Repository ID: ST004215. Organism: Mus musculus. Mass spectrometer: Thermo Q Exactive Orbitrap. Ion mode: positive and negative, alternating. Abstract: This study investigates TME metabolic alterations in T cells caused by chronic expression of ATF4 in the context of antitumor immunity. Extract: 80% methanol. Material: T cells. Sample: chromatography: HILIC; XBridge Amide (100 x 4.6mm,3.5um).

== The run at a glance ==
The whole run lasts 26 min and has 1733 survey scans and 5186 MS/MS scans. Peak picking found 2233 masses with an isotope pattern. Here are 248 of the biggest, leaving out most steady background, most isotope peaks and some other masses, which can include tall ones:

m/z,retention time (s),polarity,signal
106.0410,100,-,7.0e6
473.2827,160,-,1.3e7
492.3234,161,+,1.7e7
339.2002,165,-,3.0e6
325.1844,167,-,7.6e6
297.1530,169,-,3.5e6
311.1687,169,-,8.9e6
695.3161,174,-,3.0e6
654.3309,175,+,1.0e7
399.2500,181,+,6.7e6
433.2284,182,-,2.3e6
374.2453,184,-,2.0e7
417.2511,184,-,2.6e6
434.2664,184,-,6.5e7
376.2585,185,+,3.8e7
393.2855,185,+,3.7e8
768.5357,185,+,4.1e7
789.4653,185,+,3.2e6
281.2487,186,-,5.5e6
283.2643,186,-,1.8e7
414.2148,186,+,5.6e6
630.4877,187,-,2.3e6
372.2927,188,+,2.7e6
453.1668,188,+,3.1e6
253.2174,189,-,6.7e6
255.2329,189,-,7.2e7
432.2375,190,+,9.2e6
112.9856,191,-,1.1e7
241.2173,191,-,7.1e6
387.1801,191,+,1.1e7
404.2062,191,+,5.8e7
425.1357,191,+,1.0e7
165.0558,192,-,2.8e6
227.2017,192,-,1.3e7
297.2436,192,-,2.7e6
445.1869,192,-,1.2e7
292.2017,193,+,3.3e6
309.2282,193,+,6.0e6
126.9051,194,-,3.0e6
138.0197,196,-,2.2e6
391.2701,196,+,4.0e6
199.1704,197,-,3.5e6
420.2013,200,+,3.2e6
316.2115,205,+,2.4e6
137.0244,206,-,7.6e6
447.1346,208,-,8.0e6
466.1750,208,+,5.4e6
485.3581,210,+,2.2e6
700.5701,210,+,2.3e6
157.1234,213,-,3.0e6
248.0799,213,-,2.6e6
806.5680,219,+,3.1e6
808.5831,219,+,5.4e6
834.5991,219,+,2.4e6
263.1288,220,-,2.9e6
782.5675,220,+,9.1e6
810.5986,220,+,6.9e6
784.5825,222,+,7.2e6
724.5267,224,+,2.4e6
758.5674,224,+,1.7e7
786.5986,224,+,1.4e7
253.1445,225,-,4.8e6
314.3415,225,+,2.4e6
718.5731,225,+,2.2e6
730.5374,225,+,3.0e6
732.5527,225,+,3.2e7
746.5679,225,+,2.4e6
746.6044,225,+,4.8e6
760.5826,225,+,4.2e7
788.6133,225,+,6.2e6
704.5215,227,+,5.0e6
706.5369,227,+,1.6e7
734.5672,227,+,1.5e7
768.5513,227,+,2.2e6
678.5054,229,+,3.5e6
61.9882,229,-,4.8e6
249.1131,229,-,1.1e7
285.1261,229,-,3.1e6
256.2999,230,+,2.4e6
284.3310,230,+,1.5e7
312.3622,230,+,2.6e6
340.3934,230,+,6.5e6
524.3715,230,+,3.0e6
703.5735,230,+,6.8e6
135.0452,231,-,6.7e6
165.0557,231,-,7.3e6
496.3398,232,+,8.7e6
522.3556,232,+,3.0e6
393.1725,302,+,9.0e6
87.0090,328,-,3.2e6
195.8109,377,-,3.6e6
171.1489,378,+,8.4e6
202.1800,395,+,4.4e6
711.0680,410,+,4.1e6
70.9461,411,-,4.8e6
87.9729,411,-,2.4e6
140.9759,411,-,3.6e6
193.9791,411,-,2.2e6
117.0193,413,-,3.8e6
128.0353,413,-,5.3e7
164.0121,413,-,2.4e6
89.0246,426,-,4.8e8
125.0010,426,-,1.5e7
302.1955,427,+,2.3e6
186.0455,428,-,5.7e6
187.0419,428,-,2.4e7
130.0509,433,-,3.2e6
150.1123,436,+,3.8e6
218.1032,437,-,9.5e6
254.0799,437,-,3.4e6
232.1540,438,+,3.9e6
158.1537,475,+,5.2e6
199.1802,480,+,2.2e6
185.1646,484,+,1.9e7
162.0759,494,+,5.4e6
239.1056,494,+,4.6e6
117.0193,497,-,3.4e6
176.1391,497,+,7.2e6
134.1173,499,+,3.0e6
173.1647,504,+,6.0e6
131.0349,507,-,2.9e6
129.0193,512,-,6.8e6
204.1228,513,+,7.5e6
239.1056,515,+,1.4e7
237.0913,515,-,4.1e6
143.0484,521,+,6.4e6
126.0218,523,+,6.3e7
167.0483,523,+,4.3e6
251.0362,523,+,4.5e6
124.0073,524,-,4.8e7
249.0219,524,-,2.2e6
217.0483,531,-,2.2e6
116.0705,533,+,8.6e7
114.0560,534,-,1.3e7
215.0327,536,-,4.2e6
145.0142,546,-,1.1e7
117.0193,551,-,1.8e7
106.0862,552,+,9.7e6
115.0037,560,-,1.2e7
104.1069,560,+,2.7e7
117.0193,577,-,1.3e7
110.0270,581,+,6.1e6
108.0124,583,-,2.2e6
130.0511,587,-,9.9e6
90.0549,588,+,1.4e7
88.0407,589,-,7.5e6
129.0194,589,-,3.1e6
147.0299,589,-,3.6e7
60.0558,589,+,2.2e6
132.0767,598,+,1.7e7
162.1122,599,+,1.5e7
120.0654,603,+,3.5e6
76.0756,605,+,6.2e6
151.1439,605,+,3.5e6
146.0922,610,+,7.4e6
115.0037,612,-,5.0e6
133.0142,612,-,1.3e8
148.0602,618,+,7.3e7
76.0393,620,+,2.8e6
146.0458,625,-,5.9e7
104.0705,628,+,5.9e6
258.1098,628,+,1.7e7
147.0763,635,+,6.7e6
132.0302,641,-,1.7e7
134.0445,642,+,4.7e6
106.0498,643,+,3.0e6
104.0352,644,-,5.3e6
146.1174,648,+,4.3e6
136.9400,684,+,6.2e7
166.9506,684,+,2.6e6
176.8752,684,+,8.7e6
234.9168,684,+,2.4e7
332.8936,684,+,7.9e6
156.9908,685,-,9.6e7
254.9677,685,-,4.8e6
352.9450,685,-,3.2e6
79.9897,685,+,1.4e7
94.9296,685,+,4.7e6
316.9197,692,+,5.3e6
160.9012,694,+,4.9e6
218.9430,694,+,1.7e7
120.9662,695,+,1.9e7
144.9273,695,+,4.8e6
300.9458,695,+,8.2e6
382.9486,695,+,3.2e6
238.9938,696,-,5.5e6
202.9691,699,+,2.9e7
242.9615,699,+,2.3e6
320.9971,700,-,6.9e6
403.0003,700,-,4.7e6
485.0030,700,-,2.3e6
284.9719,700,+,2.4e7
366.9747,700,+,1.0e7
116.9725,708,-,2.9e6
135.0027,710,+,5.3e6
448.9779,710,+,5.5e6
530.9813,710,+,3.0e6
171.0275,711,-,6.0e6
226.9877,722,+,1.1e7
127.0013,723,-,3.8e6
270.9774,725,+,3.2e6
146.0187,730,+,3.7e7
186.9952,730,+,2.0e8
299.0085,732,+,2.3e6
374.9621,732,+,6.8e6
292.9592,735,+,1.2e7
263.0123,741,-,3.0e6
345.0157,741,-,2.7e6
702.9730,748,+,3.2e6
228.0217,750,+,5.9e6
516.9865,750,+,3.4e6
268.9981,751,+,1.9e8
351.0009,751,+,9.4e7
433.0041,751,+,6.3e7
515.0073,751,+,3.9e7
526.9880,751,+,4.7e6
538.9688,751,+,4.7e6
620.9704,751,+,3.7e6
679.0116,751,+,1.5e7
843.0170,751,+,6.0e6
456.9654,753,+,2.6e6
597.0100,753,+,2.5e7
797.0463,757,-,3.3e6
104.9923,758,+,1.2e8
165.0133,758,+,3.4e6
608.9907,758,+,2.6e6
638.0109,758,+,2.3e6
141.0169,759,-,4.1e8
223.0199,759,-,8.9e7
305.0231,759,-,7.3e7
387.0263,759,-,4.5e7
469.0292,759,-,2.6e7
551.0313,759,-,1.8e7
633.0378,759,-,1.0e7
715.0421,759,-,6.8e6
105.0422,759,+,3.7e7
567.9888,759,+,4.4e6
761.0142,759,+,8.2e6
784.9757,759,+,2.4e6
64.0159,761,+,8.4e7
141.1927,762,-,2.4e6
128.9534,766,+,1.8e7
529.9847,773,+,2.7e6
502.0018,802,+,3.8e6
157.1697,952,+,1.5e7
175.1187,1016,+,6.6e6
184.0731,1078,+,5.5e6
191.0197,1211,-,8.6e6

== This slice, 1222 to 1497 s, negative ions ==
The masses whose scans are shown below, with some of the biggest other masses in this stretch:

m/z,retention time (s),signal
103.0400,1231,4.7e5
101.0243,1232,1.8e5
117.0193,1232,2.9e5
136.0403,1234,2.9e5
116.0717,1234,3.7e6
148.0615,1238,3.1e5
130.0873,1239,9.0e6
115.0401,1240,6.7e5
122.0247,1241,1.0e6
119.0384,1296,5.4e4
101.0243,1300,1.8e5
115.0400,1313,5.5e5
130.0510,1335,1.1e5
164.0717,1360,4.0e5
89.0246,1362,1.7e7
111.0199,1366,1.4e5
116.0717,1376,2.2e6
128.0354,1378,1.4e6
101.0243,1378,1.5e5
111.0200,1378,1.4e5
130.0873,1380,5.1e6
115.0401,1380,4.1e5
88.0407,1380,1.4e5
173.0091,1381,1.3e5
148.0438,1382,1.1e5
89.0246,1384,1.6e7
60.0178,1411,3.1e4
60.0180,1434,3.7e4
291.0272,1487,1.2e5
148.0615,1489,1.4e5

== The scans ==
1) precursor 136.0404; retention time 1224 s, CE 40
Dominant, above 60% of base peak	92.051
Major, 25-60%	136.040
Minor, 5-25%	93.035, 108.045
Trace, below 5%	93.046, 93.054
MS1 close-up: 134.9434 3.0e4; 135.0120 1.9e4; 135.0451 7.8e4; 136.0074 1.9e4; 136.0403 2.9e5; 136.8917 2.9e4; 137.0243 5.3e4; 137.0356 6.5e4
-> Ion C7H6NO2-, likely [M-H]- of C7H7NO2; structure open. Estimated probability 0.98.
Peak assignments: 92.051 C6H6N- (loss of CO2) | 93.035 C6H5O- (loss of HNCO) | 108.045 C6H6NO- (loss of CO) | 136.040 C7H6NO2- precursor
Structure candidates for C7H7NO2 [M-H]-, most likely first: 2-Aminobenzoic acid, Nc1ccccc1C(=O)O, p=0.05 | N-hydroxy-N-phenylformamide, O=CN(O)c1ccccc1, p=0.03 | 4-aminobenzoic acid, Nc1ccc(C(=O)O)cc1, p=0.03 | not listed, p=0.89

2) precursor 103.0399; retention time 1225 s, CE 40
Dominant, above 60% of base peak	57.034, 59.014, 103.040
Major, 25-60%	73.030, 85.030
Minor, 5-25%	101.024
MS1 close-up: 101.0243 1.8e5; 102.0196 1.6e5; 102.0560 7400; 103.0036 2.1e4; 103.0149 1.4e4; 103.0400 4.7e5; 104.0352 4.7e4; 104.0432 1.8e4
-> Composition C4H7O3-; not identified further. Estimated probability 1.00.
Peak assignments: 57.034 C3H5O- (loss of CH2O2) | 59.014 C2H3O2- (loss of C2H4O) | 73.030 C3H5O2- (loss of CH2O) | 85.030 C4H5O2- (loss of H2O) | 103.040 C4H7O3- precursor

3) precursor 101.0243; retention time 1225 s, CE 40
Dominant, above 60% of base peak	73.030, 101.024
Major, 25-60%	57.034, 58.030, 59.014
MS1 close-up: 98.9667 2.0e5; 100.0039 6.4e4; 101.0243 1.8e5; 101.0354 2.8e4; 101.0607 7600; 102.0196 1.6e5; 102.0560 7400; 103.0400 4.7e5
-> Ion C4H5O3-, likely [M-H]- of C4H6O3; structure open. Estimated probability 0.99.
Peak assignments: 57.034 C3H5O- (loss of CO2) | 59.014 C2H3O2- (loss of C2H2O) | 73.030 C3H5O2- (loss of CO) | 101.024 C4H5O3- precursor
Structure candidates for C4H6O3 [M-H]-, most likely first: 2-Oxobutyric acid, CCC(=O)C(=O)O, p=0.36 | Methylmalonic acid semialdehyde, CC(C=O)C(=O)O, p=0.06 | Methyl pyruvate, COC(=O)C(C)=O, p=0.05 | 3-hydroxybut-2-enoic acid, CC(O)=CC(=O)O, p=0.04 | 1-hydroxybutane-2,3-dione, CC(=O)C(=O)CO (in silico), p=0.03 | not listed, p=0.46

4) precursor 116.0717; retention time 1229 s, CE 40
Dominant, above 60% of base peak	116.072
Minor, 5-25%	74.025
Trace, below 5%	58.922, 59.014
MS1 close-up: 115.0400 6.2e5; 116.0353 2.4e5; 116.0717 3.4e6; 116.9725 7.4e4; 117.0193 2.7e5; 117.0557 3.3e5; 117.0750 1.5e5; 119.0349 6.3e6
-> Composition C5H10NO2-; not identified further. Estimated probability 1.00.
Peak assignments: 59.014 C2H3O2- (loss of C3H7N) | 74.025 C2H4NO2- (loss of C3H6) | 116.072 C5H10NO2- precursor

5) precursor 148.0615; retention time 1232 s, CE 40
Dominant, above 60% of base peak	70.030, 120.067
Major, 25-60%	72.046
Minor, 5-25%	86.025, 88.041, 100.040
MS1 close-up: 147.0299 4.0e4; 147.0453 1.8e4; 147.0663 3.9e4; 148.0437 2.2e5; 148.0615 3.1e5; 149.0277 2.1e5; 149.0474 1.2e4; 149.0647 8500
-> Composition C5H10NO4-; not identified further. Estimated probability 1.00.
Peak assignments: 70.030 C3H4NO- (loss of C2H6O3) | 72.046 C3H6NO- (loss of C2H4O3) | 86.025 C3H4NO2- (loss of C2H6O2) | 88.041 C3H6NO2- (loss of C2H4O2) | 100.040 C4H6NO2- (loss of CH4O2) | 120.067 C4H10NO3- (loss of CO)

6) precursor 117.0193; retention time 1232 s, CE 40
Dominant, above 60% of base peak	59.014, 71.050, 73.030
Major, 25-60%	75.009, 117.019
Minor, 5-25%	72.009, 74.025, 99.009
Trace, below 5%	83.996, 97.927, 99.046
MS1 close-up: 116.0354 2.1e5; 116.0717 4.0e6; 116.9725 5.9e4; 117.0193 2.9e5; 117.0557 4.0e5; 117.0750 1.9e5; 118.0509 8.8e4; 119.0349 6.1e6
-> Composition C4H5O4-; not identified further. Estimated probability 1.00.
Peak assignments: 59.014 C2H3O2- (loss of C2H2O2) | 73.030 C3H5O2- (loss of CO2) | 75.009 C2H3O3- (loss of C2H2O) | 99.009 C4H3O3- (loss of H2O) | 117.019 C4H5O4- precursor

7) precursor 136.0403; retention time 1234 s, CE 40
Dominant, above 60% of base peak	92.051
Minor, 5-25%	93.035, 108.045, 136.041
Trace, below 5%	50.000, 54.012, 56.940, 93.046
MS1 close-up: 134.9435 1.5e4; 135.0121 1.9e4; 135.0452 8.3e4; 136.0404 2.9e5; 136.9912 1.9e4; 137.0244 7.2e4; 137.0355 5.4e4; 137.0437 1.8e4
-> Ion C7H6NO2-, likely [M-H]- of C7H7NO2; structure open. Estimated probability 0.98.
Peak assignments: 92.051 C6H6N- (loss of CO2) | 93.035 C6H5O- (loss of HNCO) | 108.045 C6H6NO- (loss of CO) | 136.041 C7H6NO2- precursor
Structure candidates for C7H7NO2 [M-H]-, most likely first: 2-Aminobenzoic acid, Nc1ccccc1C(=O)O, p=0.05 | N-hydroxy-N-phenylformamide, O=CN(O)c1ccccc1, p=0.03 | 4-aminobenzoic acid, Nc1ccc(C(=O)O)cc1, p=0.03 | not listed, p=0.89

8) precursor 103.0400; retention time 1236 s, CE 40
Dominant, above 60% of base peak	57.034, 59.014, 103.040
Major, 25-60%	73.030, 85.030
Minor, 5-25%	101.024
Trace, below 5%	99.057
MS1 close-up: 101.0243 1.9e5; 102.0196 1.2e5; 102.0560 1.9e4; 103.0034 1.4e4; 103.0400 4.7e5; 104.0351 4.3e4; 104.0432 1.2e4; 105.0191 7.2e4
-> Composition C4H7O3-; not identified further. Estimated probability 1.00.
Peak assignments: 57.034 C3H5O- (loss of CH2O2) | 59.014 C2H3O2- (loss of C2H4O) | 73.030 C3H5O2- (loss of CH2O) | 85.030 C4H5O2- (loss of H2O) | 103.040 C4H7O3- precursor

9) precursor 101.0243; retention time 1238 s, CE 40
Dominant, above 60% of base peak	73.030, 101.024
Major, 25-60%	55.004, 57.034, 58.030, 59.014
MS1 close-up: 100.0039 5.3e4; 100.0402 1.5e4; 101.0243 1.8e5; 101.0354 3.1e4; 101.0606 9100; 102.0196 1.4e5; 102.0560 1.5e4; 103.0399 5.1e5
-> Ion C4H5O3-, likely [M-H]- of C4H6O3; structure open. Estimated probability 0.98.
Peak assignments: 57.034 C3H5O- (loss of CO2) | 59.014 C2H3O2- (loss of C2H2O) | 73.030 C3H5O2- (loss of CO) | 101.024 C4H5O3- precursor
Structure candidates for C4H6O3 [M-H]-, most likely first: 2-Oxobutyric acid, CCC(=O)C(=O)O, p=0.48 | 1-hydroperoxybut-3-en-2-one, C=CC(=O)COO, p=0.09 | not listed, p=0.43

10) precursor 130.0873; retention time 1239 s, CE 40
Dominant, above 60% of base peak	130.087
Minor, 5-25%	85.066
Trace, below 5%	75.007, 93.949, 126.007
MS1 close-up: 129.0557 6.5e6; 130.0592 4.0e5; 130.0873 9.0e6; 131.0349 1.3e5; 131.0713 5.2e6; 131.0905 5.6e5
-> Composition C6H12NO2-; not identified further. Estimated probability 0.98.
Peak assignments: 85.066 C5H9O- (loss of CH3NO) | 130.087 C6H12NO2- precursor

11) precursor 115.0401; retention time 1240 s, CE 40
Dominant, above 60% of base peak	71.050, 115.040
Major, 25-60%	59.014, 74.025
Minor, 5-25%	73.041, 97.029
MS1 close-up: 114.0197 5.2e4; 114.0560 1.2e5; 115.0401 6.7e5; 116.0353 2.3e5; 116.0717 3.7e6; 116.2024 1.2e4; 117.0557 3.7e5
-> Ion C5H7O3-, likely [M-H]- of C5H8O3; structure open. Estimated probability 0.99.
Peak assignments: 59.014 C2H3O2- (loss of C3H4O) | 71.050 C4H7O- (loss of CO2) | 97.029 C5H5O2- (loss of H2O) | 115.040 C5H7O3- precursor
Structure candidates for C5H8O3 [M-H]-, most likely first: 5-oxopentanoate, O=CCCCC(=O)O, p=0.12 | 4-hydroxypent-3-enoic acid, CC(O)=CCC(=O)O, p=0.05 | not listed, p=0.83

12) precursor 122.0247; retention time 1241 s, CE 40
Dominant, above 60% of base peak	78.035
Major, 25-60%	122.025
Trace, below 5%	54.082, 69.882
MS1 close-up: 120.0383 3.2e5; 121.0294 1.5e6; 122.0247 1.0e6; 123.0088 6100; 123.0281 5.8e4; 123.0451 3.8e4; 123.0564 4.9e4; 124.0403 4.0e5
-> Ion C6H4NO2-, likely [M-H]- of C6H5NO2; structure open. Estimated probability 0.98.
Peak assignments: 78.035 C5H4N- (loss of CO2) | 122.025 C6H4NO2- precursor
Structure candidates for C6H5NO2 [M-H]-, most likely first: nicotinic acid, O=C(O)c1cccnc1, p=0.41 | Isonicotinic acid, O=C(O)c1ccncc1, p=0.12 | 5-cyanopenta-2,4-dienoic acid, N#CC=CC=CC(=O)O, p=0.03 | not listed, p=0.44

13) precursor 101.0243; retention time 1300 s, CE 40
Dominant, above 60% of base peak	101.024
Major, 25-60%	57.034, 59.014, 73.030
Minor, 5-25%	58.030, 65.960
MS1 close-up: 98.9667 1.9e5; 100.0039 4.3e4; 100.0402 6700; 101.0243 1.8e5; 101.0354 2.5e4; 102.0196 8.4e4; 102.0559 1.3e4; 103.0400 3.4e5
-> Ion C4H5O3-, likely [M-H]- of C4H6O3; structure open. Estimated probability 0.90.
Peak assignments: 57.034 C3H5O- (loss of CO2) | 59.014 C2H3O2- (loss of C2H2O) | 73.030 C3H5O2- (loss of CO) | 101.024 C4H5O3- precursor
Structure candidates for C4H6O3 [M-H]-, most likely first: 2-Oxobutyric acid, CCC(=O)C(=O)O, p=0.16 | propylideneoxonioformate, CCC=[O+]C(=O)[O-], p=0.08 | 3-hydroxybut-3-enoic Acid, C=C(O)CC(=O)O, p=0.08 | 1-hydroxybutane-2,3-dione, CC(=O)C(=O)CO (in silico), p=0.07 | not listed, p=0.61

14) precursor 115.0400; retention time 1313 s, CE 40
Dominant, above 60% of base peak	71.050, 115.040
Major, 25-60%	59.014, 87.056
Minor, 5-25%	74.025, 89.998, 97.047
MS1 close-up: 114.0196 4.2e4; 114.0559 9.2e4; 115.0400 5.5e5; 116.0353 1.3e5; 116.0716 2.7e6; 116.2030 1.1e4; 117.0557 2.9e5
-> Ion C5H7O3-, likely [M-H]- of C5H8O3; structure open. This scan alone may not settle the call. Estimated probability 0.88.
Peak assignments: 59.014 C2H3O2- (loss of C3H4O) | 71.050 C4H7O- (loss of CO2) | 115.040 C5H7O3- precursor
Structure candidates for C5H8O3 [M-H]-, most likely first: Levulinic acid, CC(=O)CCC(=O)O, p=0.24 | 5-oxopentanoate, O=CCCCC(=O)O, p=0.10 | 3-hydroxypent-3-enoic acid, CC=C(O)CC(=O)O, p=0.04 | not listed, p=0.62

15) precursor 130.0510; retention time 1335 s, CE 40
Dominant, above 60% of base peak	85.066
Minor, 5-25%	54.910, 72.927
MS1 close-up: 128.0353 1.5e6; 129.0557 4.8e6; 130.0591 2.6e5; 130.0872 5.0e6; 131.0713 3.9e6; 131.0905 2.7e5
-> Ion formula probably C5H8NO3-. The spectrum may be mixed.

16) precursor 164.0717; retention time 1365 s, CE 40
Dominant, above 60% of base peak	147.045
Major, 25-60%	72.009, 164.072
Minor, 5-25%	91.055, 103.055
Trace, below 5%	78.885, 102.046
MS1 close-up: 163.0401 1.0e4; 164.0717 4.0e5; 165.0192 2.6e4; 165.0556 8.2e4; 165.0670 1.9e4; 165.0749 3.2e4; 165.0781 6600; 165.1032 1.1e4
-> [M-H]- of C9H11NO2, probably Phenylalanine, NC(Cc1ccccc1)C(=O)O. Estimated probability 0.74. Likely class: Carboxylic acids and derivatives.
Peak assignments: 72.009 C2H2NO2- (loss of C7H8) | 91.055 C7H7- (piece *Cc1ccccc1) | 103.055 C8H7- (loss of CH3NO2) | 147.045 C9H7O2- (loss of NH3) | 164.072 C9H10NO2- precursor
Structure candidates for C9H11NO2 [M-H]-, most likely first: Phenylalanine, NC(Cc1ccccc1)C(=O)O, p=0.74 | not listed, p=0.26

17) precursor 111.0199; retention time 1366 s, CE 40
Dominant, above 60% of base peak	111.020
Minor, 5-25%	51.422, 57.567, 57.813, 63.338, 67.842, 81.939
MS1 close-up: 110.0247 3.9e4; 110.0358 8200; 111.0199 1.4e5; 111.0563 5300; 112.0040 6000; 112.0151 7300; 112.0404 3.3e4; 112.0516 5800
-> Composition C4H3N2O2-; not identified further. This scan alone may not settle the call.

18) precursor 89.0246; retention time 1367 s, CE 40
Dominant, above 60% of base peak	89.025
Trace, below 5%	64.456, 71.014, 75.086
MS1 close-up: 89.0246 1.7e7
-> Ion formula probably C3H5O3-. This scan alone may not settle the call.

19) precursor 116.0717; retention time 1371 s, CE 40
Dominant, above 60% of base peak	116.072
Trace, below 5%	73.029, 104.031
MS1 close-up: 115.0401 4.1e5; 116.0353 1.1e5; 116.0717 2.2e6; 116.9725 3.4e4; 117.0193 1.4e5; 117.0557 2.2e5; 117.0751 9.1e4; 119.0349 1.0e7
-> Composition C5H10NO2-; not identified further. This scan alone may not settle the call. Estimated probability 0.98.
Peak assignments: 73.029 C3H5O2- (loss of C2H5N) | 116.072 C5H10NO2- precursor

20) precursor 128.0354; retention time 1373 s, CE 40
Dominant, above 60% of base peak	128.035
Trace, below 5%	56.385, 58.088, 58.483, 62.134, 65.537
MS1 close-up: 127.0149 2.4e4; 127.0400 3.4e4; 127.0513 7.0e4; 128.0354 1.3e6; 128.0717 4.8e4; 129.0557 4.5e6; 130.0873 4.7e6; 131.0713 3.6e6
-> Composition C5H6NO3-; not identified further. This scan alone may not settle the call.

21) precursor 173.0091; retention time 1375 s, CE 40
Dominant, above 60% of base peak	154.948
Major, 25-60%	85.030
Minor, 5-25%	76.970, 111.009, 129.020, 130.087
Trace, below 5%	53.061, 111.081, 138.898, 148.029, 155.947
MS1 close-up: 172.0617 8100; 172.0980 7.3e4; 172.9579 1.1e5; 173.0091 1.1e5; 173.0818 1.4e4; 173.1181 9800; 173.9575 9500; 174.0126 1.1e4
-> [M-H]- of C6H6O6; best candidate, uncertain: Aconitic acid, O=C(O)C=C(CC(=O)O)C(=O)O. Much of the strong signal is not assigned to this ion. The spectrum may be mixed.

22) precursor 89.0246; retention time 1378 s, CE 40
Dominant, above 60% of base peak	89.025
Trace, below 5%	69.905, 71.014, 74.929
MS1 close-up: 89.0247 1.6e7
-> Ion formula probably C3H5O3-.

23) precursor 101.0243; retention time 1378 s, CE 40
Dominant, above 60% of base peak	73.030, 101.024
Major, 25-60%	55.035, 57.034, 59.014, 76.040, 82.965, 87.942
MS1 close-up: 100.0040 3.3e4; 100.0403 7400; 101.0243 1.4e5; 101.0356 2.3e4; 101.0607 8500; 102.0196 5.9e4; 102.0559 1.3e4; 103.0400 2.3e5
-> [M-H]- of C4H6O3; best candidate, uncertain: 2-Oxobutyric acid, CCC(=O)C(=O)O. Estimated probability 0.61.
Peak assignments: 57.034 C3H5O- (loss of CO2) | 59.014 C2H3O2- (loss of C2H2O) | 73.030 C3H5O2- (loss of CO) | 101.024 C4H5O3- precursor
Structure candidates for C4H6O3 [M-H]-, most likely first: 2-Oxobutyric acid, CCC(=O)C(=O)O, p=0.61 | not listed, p=0.39

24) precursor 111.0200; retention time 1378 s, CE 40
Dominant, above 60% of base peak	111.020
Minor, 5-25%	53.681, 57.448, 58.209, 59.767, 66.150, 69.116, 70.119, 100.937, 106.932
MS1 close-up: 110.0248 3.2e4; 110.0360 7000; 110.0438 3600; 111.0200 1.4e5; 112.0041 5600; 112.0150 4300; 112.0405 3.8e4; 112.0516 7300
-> Composition C4H3N2O2-; not identified further. This scan alone may not settle the call.

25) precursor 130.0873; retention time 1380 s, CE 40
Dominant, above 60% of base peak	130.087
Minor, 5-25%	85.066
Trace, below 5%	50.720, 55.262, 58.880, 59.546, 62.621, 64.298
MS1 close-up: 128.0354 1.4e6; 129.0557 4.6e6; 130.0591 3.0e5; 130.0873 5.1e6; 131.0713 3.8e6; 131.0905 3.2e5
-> Composition C6H12NO2-; not identified further. This scan alone may not settle the call. Estimated probability 0.98.
Peak assignments: 85.066 C5H9O- (loss of CH3NO) | 130.087 C6H12NO2- precursor

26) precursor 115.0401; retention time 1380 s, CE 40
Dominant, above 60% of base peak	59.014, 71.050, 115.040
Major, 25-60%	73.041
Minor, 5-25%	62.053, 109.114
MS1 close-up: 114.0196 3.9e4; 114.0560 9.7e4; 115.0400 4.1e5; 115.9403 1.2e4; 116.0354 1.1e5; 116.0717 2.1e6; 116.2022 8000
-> Ion C5H7O3-, likely [M-H]- of C5H8O3; structure open. Estimated probability 0.78.
Peak assignments: 59.014 C2H3O2- (loss of C3H4O) | 71.050 C4H7O- (loss of CO2) | 115.040 C5H7O3- precursor

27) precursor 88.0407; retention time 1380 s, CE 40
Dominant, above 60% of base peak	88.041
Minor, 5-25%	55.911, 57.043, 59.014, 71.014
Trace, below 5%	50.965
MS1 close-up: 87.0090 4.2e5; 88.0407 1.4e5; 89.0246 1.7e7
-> Losses from the precursor: NH3 to 71.014. Low-mass fragments fit 71.014 C3H3O2-, 59.014 C2H3O2-. Formula: undetermined. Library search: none.

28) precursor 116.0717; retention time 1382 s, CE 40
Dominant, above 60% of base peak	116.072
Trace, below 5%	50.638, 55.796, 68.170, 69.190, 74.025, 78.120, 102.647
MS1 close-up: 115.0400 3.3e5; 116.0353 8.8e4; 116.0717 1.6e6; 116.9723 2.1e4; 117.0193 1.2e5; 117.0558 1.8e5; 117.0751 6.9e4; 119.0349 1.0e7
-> Composition C5H10NO2-; not identified further. This scan alone may not settle the call.

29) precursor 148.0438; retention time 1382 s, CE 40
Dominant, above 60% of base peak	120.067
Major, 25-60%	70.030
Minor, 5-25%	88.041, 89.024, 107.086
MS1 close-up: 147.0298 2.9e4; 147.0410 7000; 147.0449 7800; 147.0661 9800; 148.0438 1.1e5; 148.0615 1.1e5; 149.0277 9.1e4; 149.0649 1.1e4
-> Composition C5H10NO2S-; not identified further. Much of the strong signal is not assigned to this ion. The spectrum may be mixed.

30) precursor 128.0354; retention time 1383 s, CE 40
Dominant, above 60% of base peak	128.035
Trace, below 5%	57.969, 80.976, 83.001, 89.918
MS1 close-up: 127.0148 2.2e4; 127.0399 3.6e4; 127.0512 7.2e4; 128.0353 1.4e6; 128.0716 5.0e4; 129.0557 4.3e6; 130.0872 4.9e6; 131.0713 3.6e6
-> Ion formula probably C5H6NO3-.

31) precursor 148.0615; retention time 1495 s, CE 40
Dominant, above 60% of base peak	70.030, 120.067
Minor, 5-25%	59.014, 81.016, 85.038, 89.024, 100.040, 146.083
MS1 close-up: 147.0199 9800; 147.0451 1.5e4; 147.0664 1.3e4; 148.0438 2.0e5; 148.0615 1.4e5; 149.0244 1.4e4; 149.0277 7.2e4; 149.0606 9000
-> Ion formula probably C5H10NO4-. Estimated probability 0.87. The spectrum may be mixed.
Peak assignments: 59.014 C2H3O2- (loss of C3H7NO2) | 70.030 C3H4NO- (loss of C2H6O3) | 89.024 C3H5O3- (loss of C2H5NO) | 100.040 C4H6NO2- (loss of CH4O2) | 120.067 C4H10NO3- (loss of CO)

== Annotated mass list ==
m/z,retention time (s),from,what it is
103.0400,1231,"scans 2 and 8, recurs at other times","C4H7O3- (perhaps background, or a peak's tail)"
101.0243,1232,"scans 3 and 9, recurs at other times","probably C4H6O3 [M-H]- (perhaps background, or a peak's tail)"
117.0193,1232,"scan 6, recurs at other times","C4H5O4- (perhaps background, or a peak's tail)"
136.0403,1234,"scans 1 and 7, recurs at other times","probably C7H7NO2 [M-H]- (perhaps background, or a peak's tail)"
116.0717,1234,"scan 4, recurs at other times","C5H10NO2- (perhaps background, or a peak's tail)"
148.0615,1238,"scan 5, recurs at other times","C5H10NO4- (perhaps background, or a peak's tail)"
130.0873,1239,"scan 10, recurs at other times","C6H12NO2- (perhaps background, or a peak's tail)"
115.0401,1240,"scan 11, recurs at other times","probably C5H8O3 [M-H]- (perhaps background, or a peak's tail)"
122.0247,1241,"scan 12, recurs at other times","probably C6H5NO2 [M-H]- (perhaps background, or a peak's tail)"
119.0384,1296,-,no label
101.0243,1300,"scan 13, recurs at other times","probably C4H6O3 [M-H]- (perhaps background, or a peak's tail)"
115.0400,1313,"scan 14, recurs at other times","probably C5H8O3 [M-H]- (perhaps background, or a peak's tail)"
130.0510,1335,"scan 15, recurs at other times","tentatively C5H8NO3- (the spectrum may be mixed) (perhaps background, or a peak's tail)"
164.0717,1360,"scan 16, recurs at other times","likely Phenylalanine, C9H11NO2 [M-H]- (perhaps background, or a peak's tail)"
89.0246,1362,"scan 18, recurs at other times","tentatively C3H5O3- (perhaps background, or a peak's tail)"
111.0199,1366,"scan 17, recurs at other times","probably C4H3N2O2- (perhaps background, or a peak's tail)"
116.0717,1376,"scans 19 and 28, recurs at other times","probably C5H10NO2- (perhaps background, or a peak's tail)"
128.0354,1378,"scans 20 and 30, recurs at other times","probably C5H6NO3- (perhaps background, or a peak's tail)"
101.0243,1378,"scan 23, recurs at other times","tentatively 2-Oxobutyric acid, C4H6O3 [M-H]- (perhaps background, or a peak's tail)"
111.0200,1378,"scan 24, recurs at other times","probably C4H3N2O2- (perhaps background, or a peak's tail)"
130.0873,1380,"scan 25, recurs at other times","probably C6H12NO2- (perhaps background, or a peak's tail)"
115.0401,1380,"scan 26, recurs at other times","probably C5H8O3 [M-H]- (perhaps background, or a peak's tail)"
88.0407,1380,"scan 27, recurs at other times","no label (perhaps background, or a peak's tail)"
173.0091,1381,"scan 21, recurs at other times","tentatively Aconitic acid, C6H6O6 [M-H]- (the spectrum may be mixed) (perhaps background, or a peak's tail)"
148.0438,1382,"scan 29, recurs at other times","probably C5H10NO2S- (the spectrum may be mixed) (perhaps background, or a peak's tail)"
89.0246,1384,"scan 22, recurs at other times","tentatively C3H5O3- (perhaps background, or a peak's tail)"
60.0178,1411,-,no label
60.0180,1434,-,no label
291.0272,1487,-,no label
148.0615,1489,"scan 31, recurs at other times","tentatively C5H10NO4- (the spectrum may be mixed) (perhaps background, or a peak's tail)"